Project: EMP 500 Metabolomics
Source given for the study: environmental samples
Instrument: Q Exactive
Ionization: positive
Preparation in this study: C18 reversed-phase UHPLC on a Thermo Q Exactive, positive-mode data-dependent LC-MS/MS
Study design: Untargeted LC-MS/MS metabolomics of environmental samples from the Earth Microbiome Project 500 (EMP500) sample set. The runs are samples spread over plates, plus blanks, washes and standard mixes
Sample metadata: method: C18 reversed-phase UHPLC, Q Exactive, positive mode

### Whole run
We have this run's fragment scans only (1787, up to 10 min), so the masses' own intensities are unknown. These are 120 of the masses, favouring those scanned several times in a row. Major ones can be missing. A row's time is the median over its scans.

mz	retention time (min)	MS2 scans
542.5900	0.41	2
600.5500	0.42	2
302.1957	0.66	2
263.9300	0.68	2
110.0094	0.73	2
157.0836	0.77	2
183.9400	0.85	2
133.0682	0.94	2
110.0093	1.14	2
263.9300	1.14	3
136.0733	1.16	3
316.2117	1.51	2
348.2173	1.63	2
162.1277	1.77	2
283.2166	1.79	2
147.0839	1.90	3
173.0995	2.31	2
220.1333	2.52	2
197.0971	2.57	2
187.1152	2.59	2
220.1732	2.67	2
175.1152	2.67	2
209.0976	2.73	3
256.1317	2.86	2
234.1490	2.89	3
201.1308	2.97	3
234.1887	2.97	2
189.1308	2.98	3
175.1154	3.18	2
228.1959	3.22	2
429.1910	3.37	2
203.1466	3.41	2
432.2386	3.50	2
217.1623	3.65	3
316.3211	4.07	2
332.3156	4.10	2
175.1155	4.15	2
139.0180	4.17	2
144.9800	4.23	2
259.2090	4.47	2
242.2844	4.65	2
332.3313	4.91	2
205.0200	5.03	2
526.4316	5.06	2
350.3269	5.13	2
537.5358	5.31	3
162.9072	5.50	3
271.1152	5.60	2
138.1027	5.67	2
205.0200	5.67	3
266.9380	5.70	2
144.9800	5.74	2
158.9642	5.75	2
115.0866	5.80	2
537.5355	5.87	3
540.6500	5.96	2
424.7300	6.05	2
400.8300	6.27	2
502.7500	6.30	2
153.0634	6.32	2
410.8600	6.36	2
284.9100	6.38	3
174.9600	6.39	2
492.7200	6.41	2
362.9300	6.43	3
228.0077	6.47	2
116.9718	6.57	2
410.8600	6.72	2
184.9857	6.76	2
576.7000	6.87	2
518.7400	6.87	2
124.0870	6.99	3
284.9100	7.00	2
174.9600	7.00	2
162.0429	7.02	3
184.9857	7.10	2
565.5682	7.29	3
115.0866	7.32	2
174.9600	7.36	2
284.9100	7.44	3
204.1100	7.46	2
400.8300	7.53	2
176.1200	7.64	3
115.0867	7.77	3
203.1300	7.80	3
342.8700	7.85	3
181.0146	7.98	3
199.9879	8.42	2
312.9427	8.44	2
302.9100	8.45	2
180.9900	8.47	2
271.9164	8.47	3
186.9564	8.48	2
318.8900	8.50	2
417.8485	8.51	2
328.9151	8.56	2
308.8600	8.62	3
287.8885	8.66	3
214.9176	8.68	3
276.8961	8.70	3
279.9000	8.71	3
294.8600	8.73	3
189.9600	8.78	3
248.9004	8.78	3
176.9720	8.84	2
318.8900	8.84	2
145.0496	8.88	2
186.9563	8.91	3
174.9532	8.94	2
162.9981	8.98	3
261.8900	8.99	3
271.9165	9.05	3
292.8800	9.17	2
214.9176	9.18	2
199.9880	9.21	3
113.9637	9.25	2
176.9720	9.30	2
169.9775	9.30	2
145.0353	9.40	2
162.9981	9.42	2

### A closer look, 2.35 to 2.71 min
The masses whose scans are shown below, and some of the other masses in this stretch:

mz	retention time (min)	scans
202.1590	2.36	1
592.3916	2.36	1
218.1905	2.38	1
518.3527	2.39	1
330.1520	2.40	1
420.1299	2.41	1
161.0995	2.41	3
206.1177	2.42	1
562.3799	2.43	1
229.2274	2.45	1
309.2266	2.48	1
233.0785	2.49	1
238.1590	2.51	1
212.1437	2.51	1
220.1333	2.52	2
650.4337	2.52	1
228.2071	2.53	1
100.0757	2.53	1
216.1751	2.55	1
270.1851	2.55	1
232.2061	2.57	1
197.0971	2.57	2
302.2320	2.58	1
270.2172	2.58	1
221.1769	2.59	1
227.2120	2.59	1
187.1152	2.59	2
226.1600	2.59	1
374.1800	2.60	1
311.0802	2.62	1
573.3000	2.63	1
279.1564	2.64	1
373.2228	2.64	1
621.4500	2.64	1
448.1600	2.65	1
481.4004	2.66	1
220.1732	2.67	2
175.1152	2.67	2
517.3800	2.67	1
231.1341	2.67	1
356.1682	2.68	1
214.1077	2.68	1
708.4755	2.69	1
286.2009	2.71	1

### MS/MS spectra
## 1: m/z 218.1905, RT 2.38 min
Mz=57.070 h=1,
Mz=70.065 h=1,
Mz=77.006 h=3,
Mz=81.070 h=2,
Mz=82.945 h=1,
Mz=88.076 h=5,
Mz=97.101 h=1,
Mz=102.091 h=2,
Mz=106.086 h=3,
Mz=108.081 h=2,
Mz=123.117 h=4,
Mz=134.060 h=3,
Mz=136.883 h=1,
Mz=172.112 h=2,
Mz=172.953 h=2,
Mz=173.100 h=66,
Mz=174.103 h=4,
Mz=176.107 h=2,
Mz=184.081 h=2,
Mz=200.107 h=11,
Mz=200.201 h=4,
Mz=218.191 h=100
Best ion formula, uncertain: C15H24N+. This ion alone may not settle the call.

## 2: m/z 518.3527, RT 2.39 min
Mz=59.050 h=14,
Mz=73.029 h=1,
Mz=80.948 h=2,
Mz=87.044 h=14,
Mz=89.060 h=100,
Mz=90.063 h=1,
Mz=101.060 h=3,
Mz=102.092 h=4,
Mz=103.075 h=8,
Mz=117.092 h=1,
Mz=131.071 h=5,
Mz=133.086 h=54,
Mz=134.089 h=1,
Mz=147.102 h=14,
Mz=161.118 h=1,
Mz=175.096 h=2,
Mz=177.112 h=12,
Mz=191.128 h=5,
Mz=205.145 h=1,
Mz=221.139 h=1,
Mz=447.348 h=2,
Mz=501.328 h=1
C23H52NO11+; most likely C23H48O11 as [M+NH4]+. No structure assigned. Class: Organooxygen compounds.
Peak formulas, by exact mass: m/z 59.050 C3H7O+; m/z 87.044 C4H7O2+; m/z 89.060 C4H9O2+; m/z 103.075 C5H11O2+; m/z 131.071 C6H11O3+; m/z 133.086 C6H13O3+; m/z 147.102 C7H15O3+; m/z 177.112 C8H17O4+; m/z 191.128 C9H19O4+

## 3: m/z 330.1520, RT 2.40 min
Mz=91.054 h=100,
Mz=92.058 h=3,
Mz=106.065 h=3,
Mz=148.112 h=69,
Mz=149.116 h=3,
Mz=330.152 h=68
Low-mass fragments fit 148.112 C10H14N+, 91.054 C7H7+. Tentative formulas, best first: C19H24NO2S+ 0.42.

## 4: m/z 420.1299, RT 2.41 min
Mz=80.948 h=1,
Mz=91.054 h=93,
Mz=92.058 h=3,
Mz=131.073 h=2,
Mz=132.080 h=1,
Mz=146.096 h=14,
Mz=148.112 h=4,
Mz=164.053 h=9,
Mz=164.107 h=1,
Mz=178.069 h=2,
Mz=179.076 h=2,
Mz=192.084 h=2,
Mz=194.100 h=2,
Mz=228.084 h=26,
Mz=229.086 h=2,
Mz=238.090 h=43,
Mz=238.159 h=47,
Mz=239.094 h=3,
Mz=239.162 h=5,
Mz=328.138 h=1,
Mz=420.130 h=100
Low-mass fragments fit 146.096 C10H12N+, 91.054 C7H7+. Tentative formulas, best first: C21H26NO4S2+ 0.41.

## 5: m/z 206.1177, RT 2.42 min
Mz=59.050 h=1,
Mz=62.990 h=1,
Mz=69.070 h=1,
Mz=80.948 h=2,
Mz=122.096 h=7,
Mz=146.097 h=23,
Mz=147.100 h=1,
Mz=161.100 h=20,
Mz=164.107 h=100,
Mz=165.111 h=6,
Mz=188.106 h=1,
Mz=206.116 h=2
C12H16NO2+; most likely C12H15NO2 as [M+H]+. No structure assigned.
Peak formulas, by exact mass: m/z 122.096 C8H12N+; m/z 146.097 C10H12N+; m/z 164.107 C10H14NO+; m/z 206.116 C12H16NO2+ (precursor)

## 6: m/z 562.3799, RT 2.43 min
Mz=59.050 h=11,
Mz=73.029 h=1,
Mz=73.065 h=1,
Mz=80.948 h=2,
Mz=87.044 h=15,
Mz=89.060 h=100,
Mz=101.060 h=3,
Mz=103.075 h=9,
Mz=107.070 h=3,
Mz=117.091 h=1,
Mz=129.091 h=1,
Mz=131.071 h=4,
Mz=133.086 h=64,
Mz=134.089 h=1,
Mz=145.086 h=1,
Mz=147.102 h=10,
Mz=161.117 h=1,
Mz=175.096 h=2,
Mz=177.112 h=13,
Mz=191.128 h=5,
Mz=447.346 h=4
C25H56NO12+; most likely C25H52O12 as [M+NH4]+. No structure assigned.
Candidates for C25H52O12 [M+NH4]+, with the chance of each: CC(C)OCCOCCOCCOCCOCCOCCOCCOCCOCCOCCOCCO, p=6%; CCOCCOCCOCCOCCOCCOCCOCCOCCOCCOCCOCCOC, p=5%; CC(COCCOCCOCCOCCOCCO)OCC(C)OCC(C)OCCOCCOCCO (in silico), p=4%; something else, p=85%
Peak formulas, by exact mass: m/z 59.050 C3H7O+; m/z 87.044 C4H7O2+; m/z 89.060 C4H9O2+; m/z 103.075 C5H11O2+; m/z 131.071 C6H11O3+; m/z 133.086 C6H13O3+; m/z 147.102 C7H15O3+; m/z 177.112 C8H17O4+; m/z 191.128 C9H19O4+

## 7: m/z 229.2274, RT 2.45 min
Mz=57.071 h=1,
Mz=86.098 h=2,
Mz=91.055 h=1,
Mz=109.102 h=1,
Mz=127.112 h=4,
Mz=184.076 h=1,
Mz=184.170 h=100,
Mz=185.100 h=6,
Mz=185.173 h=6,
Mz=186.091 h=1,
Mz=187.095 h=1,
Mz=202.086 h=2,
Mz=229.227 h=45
Best ion formula, uncertain: C13H29N2O+. This ion alone may not settle the call.
Peak formulas, by exact mass: m/z 127.112 C8H15O+; m/z 184.170 C11H22NO+; m/z 229.227 C13H29N2O+ (precursor)

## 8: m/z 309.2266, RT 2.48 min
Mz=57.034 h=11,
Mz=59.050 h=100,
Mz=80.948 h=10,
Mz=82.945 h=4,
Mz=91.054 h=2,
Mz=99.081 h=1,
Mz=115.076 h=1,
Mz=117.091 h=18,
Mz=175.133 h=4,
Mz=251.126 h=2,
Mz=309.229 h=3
C15H33O6+; most likely C15H32O6 as [M+H]+. No structure assigned. Class: Organooxygen compounds.
Candidates for C15H32O6 [M+H]+, with the chance of each: PPG (5), CC(O)COC(C)COC(C)COC(C)COC(C)CO, p=28%; CC(O)COCC(C)OC(C)COCC(C)OC(C)CO, p=8%; CC(O)COC(C)COCC(C)OCC(C)OCC(C)O, p=4%; OCCCOCCCOCCCOCCCOCCCO, p=3%; something else, p=57%
Peak formulas, by exact mass: m/z 57.034 C3H5O+; m/z 59.050 C3H7O+; m/z 117.091 C6H13O2+; m/z 175.133 C9H19O3+; m/z 309.229 C15H33O6+ (precursor)

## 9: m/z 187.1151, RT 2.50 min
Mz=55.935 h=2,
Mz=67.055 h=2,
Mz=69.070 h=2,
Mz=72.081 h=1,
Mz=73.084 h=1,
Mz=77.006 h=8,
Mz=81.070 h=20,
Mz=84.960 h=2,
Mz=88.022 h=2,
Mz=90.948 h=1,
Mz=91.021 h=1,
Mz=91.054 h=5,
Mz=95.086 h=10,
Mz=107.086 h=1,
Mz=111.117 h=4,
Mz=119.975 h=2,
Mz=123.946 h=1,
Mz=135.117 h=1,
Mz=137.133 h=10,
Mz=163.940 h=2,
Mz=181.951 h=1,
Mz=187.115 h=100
Ion formula C10H19OS+; adduct and structure open.
Peak formulas, by exact mass: m/z 67.055 C5H7+; m/z 69.070 C5H9+; m/z 77.006 C2H5OS+; m/z 81.070 C6H9+; m/z 91.021 C3H7OS+; m/z 91.054 C7H7+; m/z 95.086 C7H11+; m/z 107.086 C8H11+; m/z 111.117 C8H15+; m/z 135.117 C10H15+; m/z 137.133 C10H17+; m/z 187.115 C10H19OS+ (precursor)

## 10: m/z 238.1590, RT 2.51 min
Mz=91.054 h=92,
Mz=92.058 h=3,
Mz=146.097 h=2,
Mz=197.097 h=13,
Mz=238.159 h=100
Ion formula C17H20N+; adduct and structure open.
Peak formulas, by exact mass: m/z 91.054 C7H7+; m/z 238.159 C17H20N+ (precursor)

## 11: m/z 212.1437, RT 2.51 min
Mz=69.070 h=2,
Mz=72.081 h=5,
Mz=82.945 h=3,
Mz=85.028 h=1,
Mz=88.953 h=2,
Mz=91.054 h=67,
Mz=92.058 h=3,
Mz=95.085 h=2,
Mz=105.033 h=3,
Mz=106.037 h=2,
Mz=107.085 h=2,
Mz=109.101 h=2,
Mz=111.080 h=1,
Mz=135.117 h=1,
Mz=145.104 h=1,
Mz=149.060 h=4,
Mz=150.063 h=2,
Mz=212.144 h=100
Ion formula C15H18N+; adduct and structure open.
Peak formulas, by exact mass: m/z 72.081 C4H10N+; m/z 91.054 C7H7+; m/z 212.144 C15H18N+ (precursor)

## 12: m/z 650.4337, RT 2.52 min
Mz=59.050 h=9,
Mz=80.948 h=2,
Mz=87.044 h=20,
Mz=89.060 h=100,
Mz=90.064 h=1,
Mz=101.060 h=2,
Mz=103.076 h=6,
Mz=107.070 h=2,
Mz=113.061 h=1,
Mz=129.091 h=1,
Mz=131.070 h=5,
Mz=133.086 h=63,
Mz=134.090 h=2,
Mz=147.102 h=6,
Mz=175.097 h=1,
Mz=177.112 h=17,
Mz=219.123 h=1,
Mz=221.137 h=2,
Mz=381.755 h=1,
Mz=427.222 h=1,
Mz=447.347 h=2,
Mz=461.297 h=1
C29H64NO14+; most likely C29H60O14 as [M+NH4]+. No structure assigned.
Peak formulas, by exact mass: m/z 59.050 C3H7O+; m/z 87.044 C4H7O2+; m/z 89.060 C4H9O2+; m/z 103.076 C5H11O2+; m/z 131.070 C6H11O3+; m/z 133.086 C6H13O3+; m/z 147.102 C7H15O3+; m/z 177.112 C8H17O4+

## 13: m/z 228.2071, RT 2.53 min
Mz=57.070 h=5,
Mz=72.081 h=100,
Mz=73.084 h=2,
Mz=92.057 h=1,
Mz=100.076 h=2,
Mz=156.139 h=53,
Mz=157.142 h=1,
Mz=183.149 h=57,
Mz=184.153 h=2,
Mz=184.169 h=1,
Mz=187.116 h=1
Ion formula C12H26N3O+; adduct and structure open.
Peak formulas, by exact mass: m/z 57.070 C4H9+; m/z 72.081 C4H10N+; m/z 156.139 C9H18NO+; m/z 183.149 C10H19N2O+

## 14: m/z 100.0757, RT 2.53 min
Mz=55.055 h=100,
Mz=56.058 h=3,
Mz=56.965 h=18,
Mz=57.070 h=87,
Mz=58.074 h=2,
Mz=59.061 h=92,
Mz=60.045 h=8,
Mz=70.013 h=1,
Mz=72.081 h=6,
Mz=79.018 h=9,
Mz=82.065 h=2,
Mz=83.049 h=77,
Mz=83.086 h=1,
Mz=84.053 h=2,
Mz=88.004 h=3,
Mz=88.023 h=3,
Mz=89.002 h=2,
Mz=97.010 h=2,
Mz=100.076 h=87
Ion formula C5H10NO+; adduct and structure open.
Peak formulas, by exact mass: m/z 55.055 C4H7+; m/z 57.070 C4H9+; m/z 60.045 C2H6NO+; m/z 72.081 C4H10N+; m/z 83.049 C5H7O+; m/z 100.076 C5H10NO+ (precursor)

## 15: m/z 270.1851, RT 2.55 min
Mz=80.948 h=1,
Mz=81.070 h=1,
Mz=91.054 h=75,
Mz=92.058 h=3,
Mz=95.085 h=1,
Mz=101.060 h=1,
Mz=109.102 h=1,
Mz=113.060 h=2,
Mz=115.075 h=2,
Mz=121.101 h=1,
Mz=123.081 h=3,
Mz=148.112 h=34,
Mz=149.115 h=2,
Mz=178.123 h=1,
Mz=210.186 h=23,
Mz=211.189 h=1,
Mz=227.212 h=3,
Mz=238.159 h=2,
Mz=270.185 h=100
C18H24NO+; most likely C18H23NO as [M+H]+. No structure assigned.
Peak formulas, by exact mass: m/z 91.054 C7H7+; m/z 148.112 C10H14N+; m/z 270.185 C18H24NO+ (precursor)

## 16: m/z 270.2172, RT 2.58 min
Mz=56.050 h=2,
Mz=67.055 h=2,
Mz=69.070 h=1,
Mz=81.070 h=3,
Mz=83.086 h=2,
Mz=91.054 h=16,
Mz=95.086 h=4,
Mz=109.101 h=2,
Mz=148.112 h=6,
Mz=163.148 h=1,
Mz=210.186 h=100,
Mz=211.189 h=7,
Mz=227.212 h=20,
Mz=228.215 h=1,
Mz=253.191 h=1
C14H28N3O2+; most likely C14H27N3O2 as [M+H]+. No structure assigned.
Peak formulas, by exact mass: m/z 91.054 C7H7+; m/z 148.112 C10H14N+; m/z 210.186 C13H24NO+; m/z 227.212 C13H27N2O+

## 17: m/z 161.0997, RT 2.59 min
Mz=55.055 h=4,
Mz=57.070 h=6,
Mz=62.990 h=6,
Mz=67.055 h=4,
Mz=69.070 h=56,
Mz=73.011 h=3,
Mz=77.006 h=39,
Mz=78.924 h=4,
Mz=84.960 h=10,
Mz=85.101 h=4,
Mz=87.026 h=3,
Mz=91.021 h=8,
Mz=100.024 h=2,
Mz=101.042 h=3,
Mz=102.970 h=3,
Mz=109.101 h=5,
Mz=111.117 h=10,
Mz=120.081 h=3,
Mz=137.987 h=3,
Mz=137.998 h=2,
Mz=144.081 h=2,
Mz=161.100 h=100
C8H17OS+; most likely C8H16OS as [M+H]+. No structure assigned.
Candidates for C8H16OS [M+H]+, with the chance of each: 1-sulfinyloctane, CCCCCCCC=S=O, p=22%; 3-butyl-1-oxido-2,3,4,5-tetrahydrothiophen-1-ium, CCCCC1CC[S+]([O-])C1, p=4%; 2,4,6-trimethylthiane 1-oxide, CC1CC(C)S(=O)C(C)C1, p=4%; something else, p=70%
Peak formulas, by exact mass: m/z 55.055 C4H7+; m/z 57.070 C4H9+; m/z 62.990 CH3OS+; m/z 67.055 C5H7+; m/z 69.070 C5H9+; m/z 73.011 C3H5S+; m/z 77.006 C2H5OS+; m/z 85.101 C6H13+; m/z 87.026 C4H7S+; m/z 91.021 C3H7OS+; m/z 101.042 C5H9S+; m/z 109.101 C8H13+; m/z 111.117 C8H15+; m/z 161.100 C8H17OS+ (precursor)

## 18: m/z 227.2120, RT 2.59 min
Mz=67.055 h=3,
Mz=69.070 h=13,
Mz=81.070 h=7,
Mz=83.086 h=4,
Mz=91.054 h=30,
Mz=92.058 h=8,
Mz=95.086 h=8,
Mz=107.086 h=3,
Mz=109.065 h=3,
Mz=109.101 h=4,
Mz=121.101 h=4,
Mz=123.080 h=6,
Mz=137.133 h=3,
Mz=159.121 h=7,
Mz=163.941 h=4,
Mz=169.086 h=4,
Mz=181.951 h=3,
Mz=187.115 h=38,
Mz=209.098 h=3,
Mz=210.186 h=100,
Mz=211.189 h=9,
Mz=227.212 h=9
Ion formula C13H27N2O+; adduct and structure open.
Peak formulas, by exact mass: m/z 69.070 C5H9+; m/z 81.070 C6H9+; m/z 83.086 C6H11+; m/z 91.054 C7H7+; m/z 95.086 C7H11+; m/z 109.101 C8H13+; m/z 123.080 C8H11O+; m/z 210.186 C13H24NO+; m/z 227.212 C13H27N2O+ (precursor)

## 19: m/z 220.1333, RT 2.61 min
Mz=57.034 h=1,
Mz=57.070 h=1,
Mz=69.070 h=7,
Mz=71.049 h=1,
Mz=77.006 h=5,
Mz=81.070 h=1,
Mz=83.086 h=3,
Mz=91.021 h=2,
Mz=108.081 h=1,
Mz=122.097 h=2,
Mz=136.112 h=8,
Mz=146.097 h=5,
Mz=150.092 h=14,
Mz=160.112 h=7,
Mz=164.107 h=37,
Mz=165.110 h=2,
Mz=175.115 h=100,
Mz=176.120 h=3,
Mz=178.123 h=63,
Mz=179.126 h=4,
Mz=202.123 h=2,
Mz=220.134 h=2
C13H18NO2+; most likely C13H17NO2 as [M+H]+. No structure assigned.
Peak formulas, by exact mass: m/z 69.070 C5H9+; m/z 136.112 C9H14N+; m/z 146.097 C10H12N+; m/z 150.092 C9H12NO+; m/z 160.112 C11H14N+; m/z 164.107 C10H14NO+; m/z 178.123 C11H16NO+; m/z 220.134 C13H18NO2+ (precursor)

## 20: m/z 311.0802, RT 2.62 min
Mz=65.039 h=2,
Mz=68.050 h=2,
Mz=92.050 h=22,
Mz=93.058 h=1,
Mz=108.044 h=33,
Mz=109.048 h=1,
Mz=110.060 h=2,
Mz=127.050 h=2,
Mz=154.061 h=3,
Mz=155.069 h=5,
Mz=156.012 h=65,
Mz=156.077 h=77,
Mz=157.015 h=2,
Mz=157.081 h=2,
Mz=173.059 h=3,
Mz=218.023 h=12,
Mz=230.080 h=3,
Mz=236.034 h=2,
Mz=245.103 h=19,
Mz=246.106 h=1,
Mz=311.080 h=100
Sulfadimethoxine, C12H14N4O4S, [M+H]+, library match (level 2). SMILES COc1cc(NS(=O)(=O)c2ccc(N)cc2)nc(OC)n1 Alternative with the same formula: Sulfadoxine (COc1ncnc(NS(=O)(=O)c2ccc(N)cc2)c1OC).
Peak formulas, by exact mass: m/z 65.039 C5H5+; m/z 92.050 C6H6N+; m/z 108.044 C6H6NO+; m/z 110.060 C6H8NO+; m/z 127.050 C5H7N2O2+; m/z 154.061 C6H8N3O2+; m/z 156.012 C6H6NO2S+; m/z 156.077 C6H10N3O2+; m/z 218.023 C6H8N3O4S+; m/z 245.103 C12H13N4O2+; m/z 311.080 C12H15N4O4S+ (precursor)

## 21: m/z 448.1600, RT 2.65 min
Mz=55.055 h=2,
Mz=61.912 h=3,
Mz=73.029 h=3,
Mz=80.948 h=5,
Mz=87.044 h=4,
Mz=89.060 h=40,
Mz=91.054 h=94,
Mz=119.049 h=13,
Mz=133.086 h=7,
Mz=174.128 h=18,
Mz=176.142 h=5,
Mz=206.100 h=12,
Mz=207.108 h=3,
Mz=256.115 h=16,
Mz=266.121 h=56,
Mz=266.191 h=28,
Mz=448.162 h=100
Low-mass fragments fit 174.128 C12H16N+, 91.054 C7H7+, 89.060 C4H9O2+.

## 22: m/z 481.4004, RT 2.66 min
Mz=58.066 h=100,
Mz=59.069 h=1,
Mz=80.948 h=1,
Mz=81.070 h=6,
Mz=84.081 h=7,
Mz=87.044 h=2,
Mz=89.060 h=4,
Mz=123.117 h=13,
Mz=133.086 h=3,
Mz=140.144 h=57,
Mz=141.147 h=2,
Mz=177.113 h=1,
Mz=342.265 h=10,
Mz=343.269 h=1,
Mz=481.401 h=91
[M+H]+, C28H52N2O4, CC1(C)CC(OC(=O)CCCCCCCCC(=O)OC2CC(C)(C)NC(C)(C)C2)CC(C)(C)N1, Bis(2,2,6,6-tetramethyl-4-piperidyl)sebacate [level 2].
Peak formulas, by exact mass: m/z 58.066 C3H8N+; m/z 81.070 C6H9+; m/z 84.081 C5H10N+ tetrahydropyridinium (piperidine type); m/z 123.117 C9H15+; m/z 140.144 C9H18N+; m/z 342.265 C19H36NO4+; m/z 481.401 C28H53N2O4+ (precursor)

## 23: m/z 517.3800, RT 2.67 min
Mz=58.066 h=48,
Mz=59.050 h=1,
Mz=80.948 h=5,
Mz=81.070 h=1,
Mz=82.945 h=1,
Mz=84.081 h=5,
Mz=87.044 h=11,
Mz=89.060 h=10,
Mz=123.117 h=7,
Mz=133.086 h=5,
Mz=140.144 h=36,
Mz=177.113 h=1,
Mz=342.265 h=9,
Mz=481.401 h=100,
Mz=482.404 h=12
Low-mass fragments fit 140.144 C9H18N+, 123.117 C9H15+, 89.060 C4H9O2+, 87.044 C4H7O2+, 84.081 C5H10N+, 58.066 C3H8N+.

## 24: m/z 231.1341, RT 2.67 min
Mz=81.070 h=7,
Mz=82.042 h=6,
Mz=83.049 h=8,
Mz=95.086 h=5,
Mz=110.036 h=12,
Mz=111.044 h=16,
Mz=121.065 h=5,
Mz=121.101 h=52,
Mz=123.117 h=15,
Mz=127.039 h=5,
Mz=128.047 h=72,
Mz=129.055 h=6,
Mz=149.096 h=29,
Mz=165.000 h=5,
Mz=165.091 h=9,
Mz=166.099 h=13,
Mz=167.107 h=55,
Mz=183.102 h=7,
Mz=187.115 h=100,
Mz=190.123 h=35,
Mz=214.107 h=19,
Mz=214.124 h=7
Best ion formula, uncertain: C10H19N2O4+. The call may need more than this one scan.

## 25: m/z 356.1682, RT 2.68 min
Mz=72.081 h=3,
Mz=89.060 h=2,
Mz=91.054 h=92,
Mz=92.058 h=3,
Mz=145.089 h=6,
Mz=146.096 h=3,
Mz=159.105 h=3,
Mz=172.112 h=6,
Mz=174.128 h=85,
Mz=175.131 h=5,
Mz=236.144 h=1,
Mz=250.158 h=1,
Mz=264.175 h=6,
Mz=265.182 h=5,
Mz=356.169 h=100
Tentative formulas, best first: C21H26NO2S+ 0.70. If right, neutral C21H25NO2S, [M+H]+. If C21H26NO2S+: fragments: 264.175 C19H22N+, 174.128 C12H16N+, 172.112 C12H14N+, 91.054 C7H7+.

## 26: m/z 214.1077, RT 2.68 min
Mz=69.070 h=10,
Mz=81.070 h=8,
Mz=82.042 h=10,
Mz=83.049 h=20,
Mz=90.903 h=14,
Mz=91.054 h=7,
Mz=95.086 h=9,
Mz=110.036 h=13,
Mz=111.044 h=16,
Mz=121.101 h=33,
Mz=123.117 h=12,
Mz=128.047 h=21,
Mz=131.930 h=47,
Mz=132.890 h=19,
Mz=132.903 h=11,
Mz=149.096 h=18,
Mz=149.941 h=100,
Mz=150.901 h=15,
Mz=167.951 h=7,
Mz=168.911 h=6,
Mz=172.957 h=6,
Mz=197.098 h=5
Best ion formula, uncertain: C10H16NO4+. This ion alone may not settle the call.

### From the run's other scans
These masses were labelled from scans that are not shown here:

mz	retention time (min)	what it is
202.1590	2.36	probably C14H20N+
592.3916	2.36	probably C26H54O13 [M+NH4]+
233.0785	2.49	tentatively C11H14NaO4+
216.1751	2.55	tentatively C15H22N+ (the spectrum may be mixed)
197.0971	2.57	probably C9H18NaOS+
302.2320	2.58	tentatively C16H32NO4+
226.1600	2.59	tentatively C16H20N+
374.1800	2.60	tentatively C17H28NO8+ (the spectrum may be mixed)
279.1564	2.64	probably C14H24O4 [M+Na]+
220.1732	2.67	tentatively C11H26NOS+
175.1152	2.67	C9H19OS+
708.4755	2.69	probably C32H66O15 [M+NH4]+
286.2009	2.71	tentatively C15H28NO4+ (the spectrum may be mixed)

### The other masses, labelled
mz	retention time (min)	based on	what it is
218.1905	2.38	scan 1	tentatively C15H24N+
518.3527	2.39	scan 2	probably C23H48O11 [M+NH4]+
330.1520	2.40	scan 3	unknown
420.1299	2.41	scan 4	unknown
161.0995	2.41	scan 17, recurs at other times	probably C8H16OS [M+H]+ (perhaps background, or a peak's tail)
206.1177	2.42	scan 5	probably C12H15NO2 [M+H]+
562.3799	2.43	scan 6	probably C25H52O12 [M+NH4]+
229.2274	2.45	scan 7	tentatively C13H29N2O+
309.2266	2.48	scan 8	probably C15H32O6 [M+H]+
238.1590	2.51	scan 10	C17H20N+
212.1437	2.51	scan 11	C15H18N+
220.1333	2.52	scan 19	probably C13H17NO2 [M+H]+
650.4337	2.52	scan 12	probably C29H60O14 [M+NH4]+
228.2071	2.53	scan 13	C12H26N3O+
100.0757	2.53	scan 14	C5H10NO+
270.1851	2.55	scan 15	probably C18H23NO [M+H]+
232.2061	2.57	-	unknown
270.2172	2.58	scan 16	probably C14H27N3O2 [M+H]+
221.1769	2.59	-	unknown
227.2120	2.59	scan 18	C13H27N2O+
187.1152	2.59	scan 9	C10H19OS+
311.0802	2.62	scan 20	putatively Sulfadimethoxine or an isomer, C12H14N4O4S [M+H]+, often an added standard
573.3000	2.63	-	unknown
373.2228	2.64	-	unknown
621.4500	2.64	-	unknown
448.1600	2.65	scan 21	unknown
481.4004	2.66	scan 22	putatively Bis(2,2,6,6-tetramethyl-4-piperidyl)sebacate, C28H52N2O4 [M+H]+, usually a lab contaminant
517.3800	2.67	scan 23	unknown
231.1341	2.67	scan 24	tentatively C10H19N2O4+
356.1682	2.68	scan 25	unknown
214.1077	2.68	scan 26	tentatively C10H16NO4+